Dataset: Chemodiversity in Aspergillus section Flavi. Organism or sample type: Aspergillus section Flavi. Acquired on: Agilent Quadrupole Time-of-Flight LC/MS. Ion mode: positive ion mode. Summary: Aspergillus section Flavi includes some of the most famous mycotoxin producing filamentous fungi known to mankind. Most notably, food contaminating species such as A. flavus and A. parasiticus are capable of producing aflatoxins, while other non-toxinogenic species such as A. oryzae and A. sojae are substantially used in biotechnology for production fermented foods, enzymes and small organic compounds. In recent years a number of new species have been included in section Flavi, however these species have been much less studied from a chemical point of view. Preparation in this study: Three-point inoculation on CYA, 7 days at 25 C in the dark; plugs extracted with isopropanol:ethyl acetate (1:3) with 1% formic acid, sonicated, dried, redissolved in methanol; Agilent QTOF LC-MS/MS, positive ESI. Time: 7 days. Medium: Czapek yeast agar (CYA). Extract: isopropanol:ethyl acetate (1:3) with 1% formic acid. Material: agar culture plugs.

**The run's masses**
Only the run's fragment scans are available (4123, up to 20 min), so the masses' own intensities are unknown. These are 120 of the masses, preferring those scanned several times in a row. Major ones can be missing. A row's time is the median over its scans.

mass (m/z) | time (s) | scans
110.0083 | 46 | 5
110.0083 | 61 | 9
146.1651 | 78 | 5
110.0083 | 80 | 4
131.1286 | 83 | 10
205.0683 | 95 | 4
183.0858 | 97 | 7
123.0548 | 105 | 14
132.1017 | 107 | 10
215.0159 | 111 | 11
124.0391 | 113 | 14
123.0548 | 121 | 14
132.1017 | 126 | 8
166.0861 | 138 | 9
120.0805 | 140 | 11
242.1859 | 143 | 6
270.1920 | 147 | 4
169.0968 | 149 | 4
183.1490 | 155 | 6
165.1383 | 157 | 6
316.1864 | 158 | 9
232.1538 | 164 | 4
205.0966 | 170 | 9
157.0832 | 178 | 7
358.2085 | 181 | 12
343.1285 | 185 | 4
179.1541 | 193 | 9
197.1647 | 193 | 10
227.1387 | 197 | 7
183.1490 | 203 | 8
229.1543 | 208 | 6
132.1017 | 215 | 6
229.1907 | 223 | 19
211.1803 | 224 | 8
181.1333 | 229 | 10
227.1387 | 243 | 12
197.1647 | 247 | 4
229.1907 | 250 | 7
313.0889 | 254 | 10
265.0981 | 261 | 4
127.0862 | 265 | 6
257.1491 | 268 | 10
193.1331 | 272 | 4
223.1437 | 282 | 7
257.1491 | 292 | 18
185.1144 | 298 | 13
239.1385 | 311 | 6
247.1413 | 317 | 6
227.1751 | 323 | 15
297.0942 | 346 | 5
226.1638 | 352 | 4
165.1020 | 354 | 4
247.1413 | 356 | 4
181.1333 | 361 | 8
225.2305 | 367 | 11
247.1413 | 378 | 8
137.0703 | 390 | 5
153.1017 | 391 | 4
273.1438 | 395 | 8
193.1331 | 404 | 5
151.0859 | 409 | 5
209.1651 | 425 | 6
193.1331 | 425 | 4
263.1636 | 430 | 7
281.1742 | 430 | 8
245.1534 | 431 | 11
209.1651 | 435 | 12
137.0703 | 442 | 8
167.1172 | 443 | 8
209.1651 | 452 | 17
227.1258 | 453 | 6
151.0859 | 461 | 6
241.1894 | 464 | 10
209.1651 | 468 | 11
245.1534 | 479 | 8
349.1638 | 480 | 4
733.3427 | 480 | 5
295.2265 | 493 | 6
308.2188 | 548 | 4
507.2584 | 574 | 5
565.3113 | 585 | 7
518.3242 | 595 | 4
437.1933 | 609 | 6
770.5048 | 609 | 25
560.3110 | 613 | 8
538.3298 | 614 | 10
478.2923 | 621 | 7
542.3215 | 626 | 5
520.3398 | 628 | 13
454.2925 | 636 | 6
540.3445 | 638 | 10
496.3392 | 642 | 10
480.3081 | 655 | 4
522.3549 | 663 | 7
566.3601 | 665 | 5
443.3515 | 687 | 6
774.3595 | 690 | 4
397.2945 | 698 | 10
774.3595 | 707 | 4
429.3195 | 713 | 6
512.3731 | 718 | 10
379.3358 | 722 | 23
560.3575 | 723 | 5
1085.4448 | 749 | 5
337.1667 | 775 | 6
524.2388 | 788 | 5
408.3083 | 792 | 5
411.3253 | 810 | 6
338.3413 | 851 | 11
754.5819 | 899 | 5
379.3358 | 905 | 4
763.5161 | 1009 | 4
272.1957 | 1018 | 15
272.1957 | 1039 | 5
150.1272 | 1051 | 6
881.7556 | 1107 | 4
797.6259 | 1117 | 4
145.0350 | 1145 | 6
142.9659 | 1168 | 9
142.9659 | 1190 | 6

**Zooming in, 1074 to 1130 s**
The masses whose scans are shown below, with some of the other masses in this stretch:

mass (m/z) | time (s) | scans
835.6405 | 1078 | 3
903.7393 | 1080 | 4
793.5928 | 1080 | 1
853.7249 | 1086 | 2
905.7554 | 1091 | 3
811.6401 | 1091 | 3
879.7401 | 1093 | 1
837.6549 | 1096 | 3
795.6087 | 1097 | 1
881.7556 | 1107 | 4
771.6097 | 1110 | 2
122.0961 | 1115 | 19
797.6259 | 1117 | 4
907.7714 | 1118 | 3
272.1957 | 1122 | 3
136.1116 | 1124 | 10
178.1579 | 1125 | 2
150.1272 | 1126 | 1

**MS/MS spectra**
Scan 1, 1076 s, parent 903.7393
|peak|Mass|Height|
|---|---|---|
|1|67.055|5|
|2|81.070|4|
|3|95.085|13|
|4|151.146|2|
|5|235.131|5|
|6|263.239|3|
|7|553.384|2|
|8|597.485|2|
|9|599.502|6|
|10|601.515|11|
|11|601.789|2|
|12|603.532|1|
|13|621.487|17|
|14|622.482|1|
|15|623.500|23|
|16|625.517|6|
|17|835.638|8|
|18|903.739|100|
Tentative composition C59H99O6+.
Peak formulas, by exact mass: m/z 67.055 C5H7+; m/z 81.070 C6H9+; m/z 95.085 C7H11+; m/z 597.485 C39H65O4+; m/z 599.502 C39H67O4+; m/z 601.515 C39H69O4+; m/z 603.532 C39H71O4+; m/z 621.487 C41H65O4+; m/z 623.500 C41H67O4+; m/z 625.517 C41H69O4+; m/z 903.739 C59H99O6+ (precursor)

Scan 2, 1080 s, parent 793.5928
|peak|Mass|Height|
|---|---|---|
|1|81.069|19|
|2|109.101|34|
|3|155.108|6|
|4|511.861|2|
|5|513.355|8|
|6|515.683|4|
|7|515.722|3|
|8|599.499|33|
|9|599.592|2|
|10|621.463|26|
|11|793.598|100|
Low-mass fragments fit 109.101 C8H13+, 81.069 C6H9+.

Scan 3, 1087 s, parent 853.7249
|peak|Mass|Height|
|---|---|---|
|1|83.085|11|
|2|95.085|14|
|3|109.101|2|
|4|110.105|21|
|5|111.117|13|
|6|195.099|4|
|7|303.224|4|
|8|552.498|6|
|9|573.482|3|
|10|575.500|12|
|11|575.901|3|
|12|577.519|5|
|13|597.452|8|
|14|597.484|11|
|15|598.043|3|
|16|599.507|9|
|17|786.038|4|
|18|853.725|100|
Tentative composition C55H97O6+.
Peak formulas, by exact mass: m/z 83.085 C6H11+; m/z 95.085 C7H11+; m/z 109.101 C8H13+; m/z 111.117 C8H15+; m/z 575.500 C37H67O4+; m/z 577.519 C37H69O4+; m/z 597.452 C38H61O5+; m/z 597.484 C39H65O4+; m/z 853.725 C55H97O6+ (precursor)

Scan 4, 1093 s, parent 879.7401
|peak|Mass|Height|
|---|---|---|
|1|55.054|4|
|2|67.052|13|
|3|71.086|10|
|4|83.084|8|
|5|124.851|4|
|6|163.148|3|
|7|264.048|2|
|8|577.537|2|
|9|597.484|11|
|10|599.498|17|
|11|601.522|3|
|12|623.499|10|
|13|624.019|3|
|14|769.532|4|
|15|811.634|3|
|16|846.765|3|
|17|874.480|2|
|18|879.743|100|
Tentative composition C57H99O6+.

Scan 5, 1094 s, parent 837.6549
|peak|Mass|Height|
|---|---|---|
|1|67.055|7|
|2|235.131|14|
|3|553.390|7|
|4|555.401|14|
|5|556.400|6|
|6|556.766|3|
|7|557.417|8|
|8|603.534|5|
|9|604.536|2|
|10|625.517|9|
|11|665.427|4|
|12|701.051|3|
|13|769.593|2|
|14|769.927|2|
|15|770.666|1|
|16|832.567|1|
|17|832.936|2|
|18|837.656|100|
Neutral losses: C5H8 to 769.593. Low-mass fragments fit 67.055 C5H7+.

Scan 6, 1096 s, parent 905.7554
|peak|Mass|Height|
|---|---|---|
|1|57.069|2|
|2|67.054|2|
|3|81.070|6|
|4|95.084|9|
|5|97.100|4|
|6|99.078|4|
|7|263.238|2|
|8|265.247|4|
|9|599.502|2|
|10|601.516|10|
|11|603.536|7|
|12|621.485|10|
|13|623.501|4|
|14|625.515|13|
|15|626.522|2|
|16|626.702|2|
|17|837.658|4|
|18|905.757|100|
C59H101O6+; most likely C59H100O6 as [M+H]+. No structure assigned.
Peak formulas, by exact mass: m/z 57.069 C4H9+; m/z 67.054 C5H7+; m/z 81.070 C6H9+; m/z 95.084 C7H11+; m/z 97.100 C7H13+; m/z 599.502 C39H67O4+; m/z 601.516 C39H69O4+; m/z 603.536 C39H71O4+; m/z 621.485 C41H65O4+; m/z 623.501 C41H67O4+; m/z 625.515 C41H69O4+; m/z 626.522 C41H70O4+•; m/z 905.757 C59H101O6+ (precursor)

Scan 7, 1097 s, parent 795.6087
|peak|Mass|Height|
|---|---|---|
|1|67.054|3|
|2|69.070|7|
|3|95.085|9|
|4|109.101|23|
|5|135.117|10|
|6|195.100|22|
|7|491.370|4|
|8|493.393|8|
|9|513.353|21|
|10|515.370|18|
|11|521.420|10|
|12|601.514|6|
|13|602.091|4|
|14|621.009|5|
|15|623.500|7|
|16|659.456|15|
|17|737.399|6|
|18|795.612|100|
Tentative composition C48H84NaO7+.
Peak formulas, by exact mass: m/z 67.054 C5H7+; m/z 69.070 C5H9+; m/z 95.085 C7H11+; m/z 109.101 C8H13+; m/z 135.117 C10H15+; m/z 195.100 C9H16NaO3+; m/z 513.353 C30H50NaO5+; m/z 521.420 C32H57O5+; m/z 601.514 C37H70NaO4+; m/z 795.612 C48H84NaO7+ (precursor)

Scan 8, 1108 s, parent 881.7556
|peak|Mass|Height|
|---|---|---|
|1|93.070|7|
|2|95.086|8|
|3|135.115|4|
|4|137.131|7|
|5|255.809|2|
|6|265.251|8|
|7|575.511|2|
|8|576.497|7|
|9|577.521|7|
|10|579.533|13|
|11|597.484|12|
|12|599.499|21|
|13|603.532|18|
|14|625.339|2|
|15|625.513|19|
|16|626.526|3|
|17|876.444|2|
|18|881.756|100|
Tentative composition C55H102NaO6+.
Peak formulas, by exact mass: m/z 93.070 C7H9+; m/z 95.086 C7H11+; m/z 265.251 C18H33O+; m/z 577.521 C37H69O4+; m/z 597.484 C37H66NaO4+; m/z 625.513 C39H70NaO4+; m/z 626.526 C39H71NaO4+•; m/z 881.756 C55H102NaO6+ (precursor)

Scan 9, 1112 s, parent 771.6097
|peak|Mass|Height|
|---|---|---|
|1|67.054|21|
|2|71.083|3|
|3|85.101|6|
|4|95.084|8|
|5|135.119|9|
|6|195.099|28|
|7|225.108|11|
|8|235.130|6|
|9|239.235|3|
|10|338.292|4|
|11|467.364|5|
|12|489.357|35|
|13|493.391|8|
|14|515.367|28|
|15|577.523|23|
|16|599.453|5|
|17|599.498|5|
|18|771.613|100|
Tentative composition C46H84NaO7+.
Peak formulas, by exact mass: m/z 67.054 C5H7+; m/z 85.101 C6H13+; m/z 95.084 C7H11+; m/z 195.099 C9H16NaO3+; m/z 225.108 C10H18NaO4+; m/z 235.130 C12H20NaO3+; m/z 489.357 C30H49O5+; m/z 515.367 C30H52NaO5+; m/z 599.498 C37H68NaO4+; m/z 771.613 C46H84NaO7+ (precursor)

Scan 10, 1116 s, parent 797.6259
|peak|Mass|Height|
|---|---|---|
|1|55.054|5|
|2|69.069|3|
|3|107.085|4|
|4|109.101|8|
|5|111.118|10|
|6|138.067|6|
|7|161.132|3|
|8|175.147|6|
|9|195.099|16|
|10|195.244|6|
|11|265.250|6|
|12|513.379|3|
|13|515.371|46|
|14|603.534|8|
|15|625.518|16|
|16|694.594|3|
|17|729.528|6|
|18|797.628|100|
Tentative composition C48H86NaO7+.
Peak formulas, by exact mass: m/z 55.054 C4H7+; m/z 69.069 C5H9+; m/z 107.085 C8H11+; m/z 109.101 C8H13+; m/z 138.067 C8H10O2+•; m/z 161.132 C12H17+; m/z 175.147 C13H19+; m/z 195.099 C9H16NaO3+; m/z 265.250 C16H34NaO+; m/z 513.379 C29H53O7+; m/z 797.628 C48H86NaO7+ (precursor)

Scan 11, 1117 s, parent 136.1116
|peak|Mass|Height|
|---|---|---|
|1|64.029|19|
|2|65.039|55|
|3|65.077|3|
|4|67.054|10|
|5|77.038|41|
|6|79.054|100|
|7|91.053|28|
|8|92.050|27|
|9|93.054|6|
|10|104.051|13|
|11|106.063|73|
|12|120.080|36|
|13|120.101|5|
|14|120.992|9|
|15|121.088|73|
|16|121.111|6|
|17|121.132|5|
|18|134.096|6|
Ion formula C9H14N+; adduct and structure open.
Peak formulas, by exact mass: m/z 65.039 C5H5+; m/z 67.054 C5H7+; m/z 77.038 C6H5+; m/z 79.054 C6H7+; m/z 91.053 C7H7+; m/z 92.050 C6H6N+; m/z 120.080 C8H10N+; m/z 121.088 C8H11N+•

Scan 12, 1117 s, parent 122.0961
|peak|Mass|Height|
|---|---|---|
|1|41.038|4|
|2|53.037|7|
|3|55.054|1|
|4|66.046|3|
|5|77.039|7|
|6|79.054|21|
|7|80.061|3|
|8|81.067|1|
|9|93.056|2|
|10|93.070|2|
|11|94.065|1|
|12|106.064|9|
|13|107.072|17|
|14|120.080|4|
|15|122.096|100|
C8H12N+; most likely C8H11N as [M+H]+. No structure assigned. Class: Pyridines and derivatives.
Ranked candidates for C8H11N [M+H]+: 2,4,6-Trimethylpyridine, Cc1cc(C)nc(C)c1: 0.48; 2,3,6-trimethylpyridine, Cc1ccc(C)c(C)n1: 0.06; none of these: 0.46
Peak formulas, by exact mass: m/z 41.038 C3H5+; m/z 53.037 C4H5+; m/z 55.054 C4H7+; m/z 77.039 C6H5+; m/z 79.054 C6H7+; m/z 93.070 C7H9+; m/z 94.065 C6H8N+; m/z 106.064 C7H8N+; m/z 107.072 C7H9N+•; m/z 122.096 C8H12N+ (precursor)

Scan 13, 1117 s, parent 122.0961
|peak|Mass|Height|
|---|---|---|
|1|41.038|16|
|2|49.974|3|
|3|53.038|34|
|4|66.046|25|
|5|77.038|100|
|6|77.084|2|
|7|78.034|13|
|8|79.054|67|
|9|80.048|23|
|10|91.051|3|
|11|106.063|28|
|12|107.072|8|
C8H12N+; most likely C8H11N as [M+H]+. No structure assigned. Class: Pyridines and derivatives.
Ranked candidates for C8H11N [M+H]+: 2,4,6-Trimethylpyridine, Cc1cc(C)nc(C)c1: 0.28; 2,3,6-trimethylpyridine, Cc1ccc(C)c(C)n1: 0.06; 2,3,5-Trimethylpyridine, Cc1cnc(C)c(C)c1: 0.04; none of these: 0.62
Peak formulas, by exact mass: m/z 41.038 C3H5+; m/z 53.038 C4H5+; m/z 77.038 C6H5+; m/z 78.034 C5H4N+; m/z 79.054 C6H7+; m/z 80.048 C5H6N+

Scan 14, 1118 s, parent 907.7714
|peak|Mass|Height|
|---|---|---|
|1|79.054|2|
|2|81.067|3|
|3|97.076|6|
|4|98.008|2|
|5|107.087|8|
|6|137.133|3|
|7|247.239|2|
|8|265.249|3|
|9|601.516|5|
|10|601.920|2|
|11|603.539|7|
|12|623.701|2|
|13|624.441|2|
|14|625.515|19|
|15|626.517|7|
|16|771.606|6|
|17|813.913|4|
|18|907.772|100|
Tentative composition C59H103O6+.

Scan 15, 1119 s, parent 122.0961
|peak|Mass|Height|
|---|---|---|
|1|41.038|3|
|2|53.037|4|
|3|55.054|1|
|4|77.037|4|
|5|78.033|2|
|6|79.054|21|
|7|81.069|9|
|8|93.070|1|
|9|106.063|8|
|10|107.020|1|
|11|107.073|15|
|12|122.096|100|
Ion formula C8H12N+; adduct and structure open. Class: Pyridines and derivatives.
Peak formulas, by exact mass: m/z 41.038 C3H5+; m/z 78.033 C5H4N+; m/z 79.054 C6H7+; m/z 81.069 C6H9+; m/z 93.070 C7H9+; m/z 107.073 C7H9N+•; m/z 122.096 C8H12N+ (precursor)

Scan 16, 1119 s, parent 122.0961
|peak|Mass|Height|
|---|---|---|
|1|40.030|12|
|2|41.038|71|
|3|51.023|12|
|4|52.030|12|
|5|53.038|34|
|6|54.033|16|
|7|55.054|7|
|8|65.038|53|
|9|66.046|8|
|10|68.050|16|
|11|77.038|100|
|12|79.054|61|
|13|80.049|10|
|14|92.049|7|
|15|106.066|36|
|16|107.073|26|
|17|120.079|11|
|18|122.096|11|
C8H12N+; most likely C8H11N as [M+H]+. No structure assigned. Class: Pyridines and derivatives.
Ranked candidates for C8H11N [M+H]+: 2,4,6-Trimethylpyridine, Cc1cc(C)nc(C)c1: 0.28; 2,3,6-trimethylpyridine, Cc1ccc(C)c(C)n1: 0.06; 2,3,5-Trimethylpyridine, Cc1cnc(C)c(C)c1: 0.04; none of these: 0.62
Peak formulas, by exact mass: m/z 41.038 C3H5+; m/z 51.023 C4H3+; m/z 53.038 C4H5+; m/z 54.033 C3H4N+; m/z 55.054 C4H7+; m/z 65.038 C5H5+; m/z 68.050 C4H6N+; m/z 77.038 C6H5+; m/z 79.054 C6H7+; m/z 80.049 C5H6N+; m/z 92.049 C6H6N+; m/z 106.066 C7H8N+; m/z 107.073 C7H9N+•; m/z 122.096 C8H12N+ (precursor)

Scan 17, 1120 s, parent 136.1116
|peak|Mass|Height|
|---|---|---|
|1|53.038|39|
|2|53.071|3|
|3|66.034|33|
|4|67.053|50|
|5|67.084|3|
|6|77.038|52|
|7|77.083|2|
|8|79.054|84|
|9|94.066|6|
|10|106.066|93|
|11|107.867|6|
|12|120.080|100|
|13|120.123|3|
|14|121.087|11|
Ion formula C9H14N+; adduct and structure open.
Peak formulas, by exact mass: m/z 53.038 C4H5+; m/z 66.034 C4H4N+; m/z 67.053 C5H7+; m/z 77.038 C6H5+; m/z 79.054 C6H7+; m/z 94.066 C6H8N+; m/z 120.080 C8H10N+

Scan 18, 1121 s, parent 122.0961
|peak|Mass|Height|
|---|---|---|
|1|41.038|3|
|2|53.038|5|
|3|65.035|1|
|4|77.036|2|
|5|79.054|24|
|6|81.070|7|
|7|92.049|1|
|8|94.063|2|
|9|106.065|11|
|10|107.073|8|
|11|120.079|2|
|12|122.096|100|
Ion formula C8H12N+; adduct and structure open. Class: Pyridines and derivatives.
Peak formulas, by exact mass: m/z 41.038 C3H5+; m/z 53.038 C4H5+; m/z 79.054 C6H7+; m/z 81.070 C6H9+; m/z 92.049 C6H6N+; m/z 106.065 C7H8N+; m/z 107.073 C7H9N+•; m/z 122.096 C8H12N+ (precursor)

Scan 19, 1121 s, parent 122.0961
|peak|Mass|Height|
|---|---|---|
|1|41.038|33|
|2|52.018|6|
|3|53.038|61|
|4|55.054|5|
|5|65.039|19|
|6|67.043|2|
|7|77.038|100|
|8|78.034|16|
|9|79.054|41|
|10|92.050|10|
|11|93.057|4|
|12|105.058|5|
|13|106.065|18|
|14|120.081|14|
Ion formula C8H12N+; adduct and structure open. Class: Pyridines and derivatives.
Peak formulas, by exact mass: m/z 41.038 C3H5+; m/z 52.018 C3H2N+; m/z 53.038 C4H5+; m/z 55.054 C4H7+; m/z 65.039 C5H5+; m/z 77.038 C6H5+; m/z 78.034 C5H4N+; m/z 79.054 C6H7+; m/z 92.050 C6H6N+; m/z 106.065 C7H8N+

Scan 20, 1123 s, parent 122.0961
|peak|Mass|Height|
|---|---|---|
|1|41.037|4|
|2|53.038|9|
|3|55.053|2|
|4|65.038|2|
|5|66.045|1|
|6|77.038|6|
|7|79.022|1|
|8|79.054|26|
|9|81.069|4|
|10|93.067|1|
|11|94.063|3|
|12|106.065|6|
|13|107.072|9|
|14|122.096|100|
C8H12N+; most likely C8H11N as [M+H]+. No structure assigned. Class: Pyridines and derivatives.
Ranked candidates for C8H11N [M+H]+: 2,4,6-Trimethylpyridine, Cc1cc(C)nc(C)c1: 0.48; 2,3,6-trimethylpyridine, Cc1ccc(C)c(C)n1: 0.06; none of these: 0.46
Peak formulas, by exact mass: m/z 53.038 C4H5+; m/z 65.038 C5H5+; m/z 77.038 C6H5+; m/z 79.054 C6H7+; m/z 81.069 C6H9+; m/z 106.065 C7H8N+; m/z 107.072 C7H9N+•; m/z 122.096 C8H12N+ (precursor)

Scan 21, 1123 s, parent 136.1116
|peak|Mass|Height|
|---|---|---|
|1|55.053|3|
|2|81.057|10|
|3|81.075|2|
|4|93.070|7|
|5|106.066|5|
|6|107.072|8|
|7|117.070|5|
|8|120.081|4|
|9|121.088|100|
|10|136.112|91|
Ion formula C9H14N+; adduct and structure open.
Peak formulas, by exact mass: m/z 93.070 C7H9+; m/z 106.066 C7H8N+; m/z 121.088 C8H11N+•; m/z 136.112 C9H14N+ (precursor)

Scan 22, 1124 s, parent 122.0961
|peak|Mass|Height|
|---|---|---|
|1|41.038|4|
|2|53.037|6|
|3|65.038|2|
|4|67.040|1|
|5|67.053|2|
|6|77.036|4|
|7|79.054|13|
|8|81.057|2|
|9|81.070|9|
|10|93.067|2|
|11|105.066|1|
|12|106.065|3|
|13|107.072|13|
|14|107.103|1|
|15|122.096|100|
Ion formula C8H12N+; adduct and structure open. Class: Pyridines and derivatives.
Peak formulas, by exact mass: m/z 41.038 C3H5+; m/z 53.037 C4H5+; m/z 65.038 C5H5+; m/z 79.054 C6H7+; m/z 81.070 C6H9+; m/z 106.065 C7H8N+; m/z 107.072 C7H9N+•; m/z 122.096 C8H12N+ (precursor)

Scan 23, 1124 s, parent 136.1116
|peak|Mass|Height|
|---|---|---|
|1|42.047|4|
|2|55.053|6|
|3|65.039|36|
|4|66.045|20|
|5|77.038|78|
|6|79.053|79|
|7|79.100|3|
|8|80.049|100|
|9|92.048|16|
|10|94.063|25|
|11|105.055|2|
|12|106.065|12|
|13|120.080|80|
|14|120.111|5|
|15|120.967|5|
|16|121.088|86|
Ion formula C9H14N+; adduct and structure open.
Peak formulas, by exact mass: m/z 55.053 C4H7+; m/z 65.039 C5H5+; m/z 77.038 C6H5+; m/z 79.053 C6H7+; m/z 80.049 C5H6N+; m/z 106.065 C7H8N+; m/z 120.080 C8H10N+; m/z 121.088 C8H11N+•

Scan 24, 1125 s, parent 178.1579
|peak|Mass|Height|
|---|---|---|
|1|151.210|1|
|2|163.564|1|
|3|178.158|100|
Tentative composition C12H20N+. This scan alone may not settle the call.

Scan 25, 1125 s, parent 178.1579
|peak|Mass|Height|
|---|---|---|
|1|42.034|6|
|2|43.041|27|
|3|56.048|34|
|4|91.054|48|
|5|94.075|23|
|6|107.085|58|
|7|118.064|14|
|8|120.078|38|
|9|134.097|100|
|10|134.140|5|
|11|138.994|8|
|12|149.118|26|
C12H20N+; most likely C12H19N as [M+H]+. No structure assigned. This scan alone may not settle the call.
Ranked candidates for C12H19N [M+H]+: [2,6-di(propan-2-yl)cyclohexa-2,5-dien-1-ylidene]azanide, CC(C)C1=CCC=C(C(C)C)C1=N: 0.11; 5-ethyl-N-methyl-2-propan-2-ylaniline, CCc1ccc(C(C)C)c(NC)c1: 0.06; none of these: 0.83
Peak formulas, by exact mass: m/z 42.034 C2H4N+; m/z 91.054 C7H7+; m/z 107.085 C8H11+; m/z 134.097 C9H12N+

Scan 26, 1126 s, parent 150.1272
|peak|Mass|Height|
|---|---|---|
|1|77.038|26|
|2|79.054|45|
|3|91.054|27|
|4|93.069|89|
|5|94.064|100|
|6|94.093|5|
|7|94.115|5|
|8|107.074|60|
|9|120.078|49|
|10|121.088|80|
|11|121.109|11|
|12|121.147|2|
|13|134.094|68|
Ion formula C10H16N+; adduct and structure open.
Peak formulas, by exact mass: m/z 77.038 C6H5+; m/z 79.054 C6H7+; m/z 91.054 C7H7+; m/z 93.069 C7H9+; m/z 94.064 C6H8N+; m/z 121.088 C8H11N+•

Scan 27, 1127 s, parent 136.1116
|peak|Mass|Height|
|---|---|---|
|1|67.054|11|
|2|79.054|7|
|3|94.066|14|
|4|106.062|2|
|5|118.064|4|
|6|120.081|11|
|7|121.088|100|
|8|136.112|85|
Ion formula C9H14N+; adduct and structure open.
Peak formulas, by exact mass: m/z 67.054 C5H7+; m/z 79.054 C6H7+; m/z 94.066 C6H8N+; m/z 120.081 C8H10N+; m/z 121.088 C8H11N+•; m/z 136.112 C9H14N+ (precursor)

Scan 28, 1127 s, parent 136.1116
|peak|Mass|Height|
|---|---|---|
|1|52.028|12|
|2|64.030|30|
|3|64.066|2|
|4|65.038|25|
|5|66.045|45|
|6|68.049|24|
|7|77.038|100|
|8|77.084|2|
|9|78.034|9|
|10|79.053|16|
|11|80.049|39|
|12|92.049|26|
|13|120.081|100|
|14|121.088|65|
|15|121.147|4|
Ion formula C9H14N+; adduct and structure open. Class: Pyridines and derivatives.
Peak formulas, by exact mass: m/z 64.030 C5H4+•; m/z 65.038 C5H5+; m/z 68.049 C4H6N+; m/z 77.038 C6H5+; m/z 78.034 C5H4N+; m/z 80.049 C5H6N+; m/z 92.049 C6H6N+; m/z 120.081 C8H10N+; m/z 121.088 C8H11N+•

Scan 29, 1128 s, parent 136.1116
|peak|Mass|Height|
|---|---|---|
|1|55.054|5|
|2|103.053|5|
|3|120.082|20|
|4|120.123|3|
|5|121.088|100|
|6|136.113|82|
Ion formula C9H14N+; adduct and structure open.
Peak formulas, by exact mass: m/z 55.054 C4H7+; m/z 121.088 C8H11N+•; m/z 136.113 C9H14N+ (precursor)

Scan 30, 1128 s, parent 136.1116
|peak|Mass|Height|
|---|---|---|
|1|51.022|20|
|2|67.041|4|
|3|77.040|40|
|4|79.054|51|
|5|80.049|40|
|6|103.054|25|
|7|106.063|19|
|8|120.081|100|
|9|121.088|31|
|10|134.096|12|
Ion formula C9H14N+; adduct and structure open.
Peak formulas, by exact mass: m/z 51.022 C4H3+; m/z 79.054 C6H7+; m/z 80.049 C5H6N+; m/z 120.081 C8H10N+; m/z 121.088 C8H11N+•

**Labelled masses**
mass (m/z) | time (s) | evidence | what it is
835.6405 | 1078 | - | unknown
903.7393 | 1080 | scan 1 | tentatively C59H99O6+
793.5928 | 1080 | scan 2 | unknown
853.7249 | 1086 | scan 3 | tentatively C55H97O6+
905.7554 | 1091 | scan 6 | probably C59H100O6 [M+H]+
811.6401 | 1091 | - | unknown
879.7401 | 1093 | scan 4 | tentatively C57H99O6+
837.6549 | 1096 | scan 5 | unknown
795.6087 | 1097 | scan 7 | tentatively C48H84NaO7+
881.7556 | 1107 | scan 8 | tentatively C55H102NaO6+
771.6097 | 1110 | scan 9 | tentatively C46H84NaO7+
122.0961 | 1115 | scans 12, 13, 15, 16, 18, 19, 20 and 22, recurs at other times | probably C8H11N [M+H]+ (perhaps background, or a peak's tail)
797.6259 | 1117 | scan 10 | tentatively C48H86NaO7+
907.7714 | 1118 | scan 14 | tentatively C59H103O6+
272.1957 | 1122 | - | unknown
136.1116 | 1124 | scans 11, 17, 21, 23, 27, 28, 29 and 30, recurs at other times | C9H14N+ (perhaps background, or a peak's tail)
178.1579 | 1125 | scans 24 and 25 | probably C12H19N [M+H]+
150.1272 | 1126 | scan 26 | C10H16N+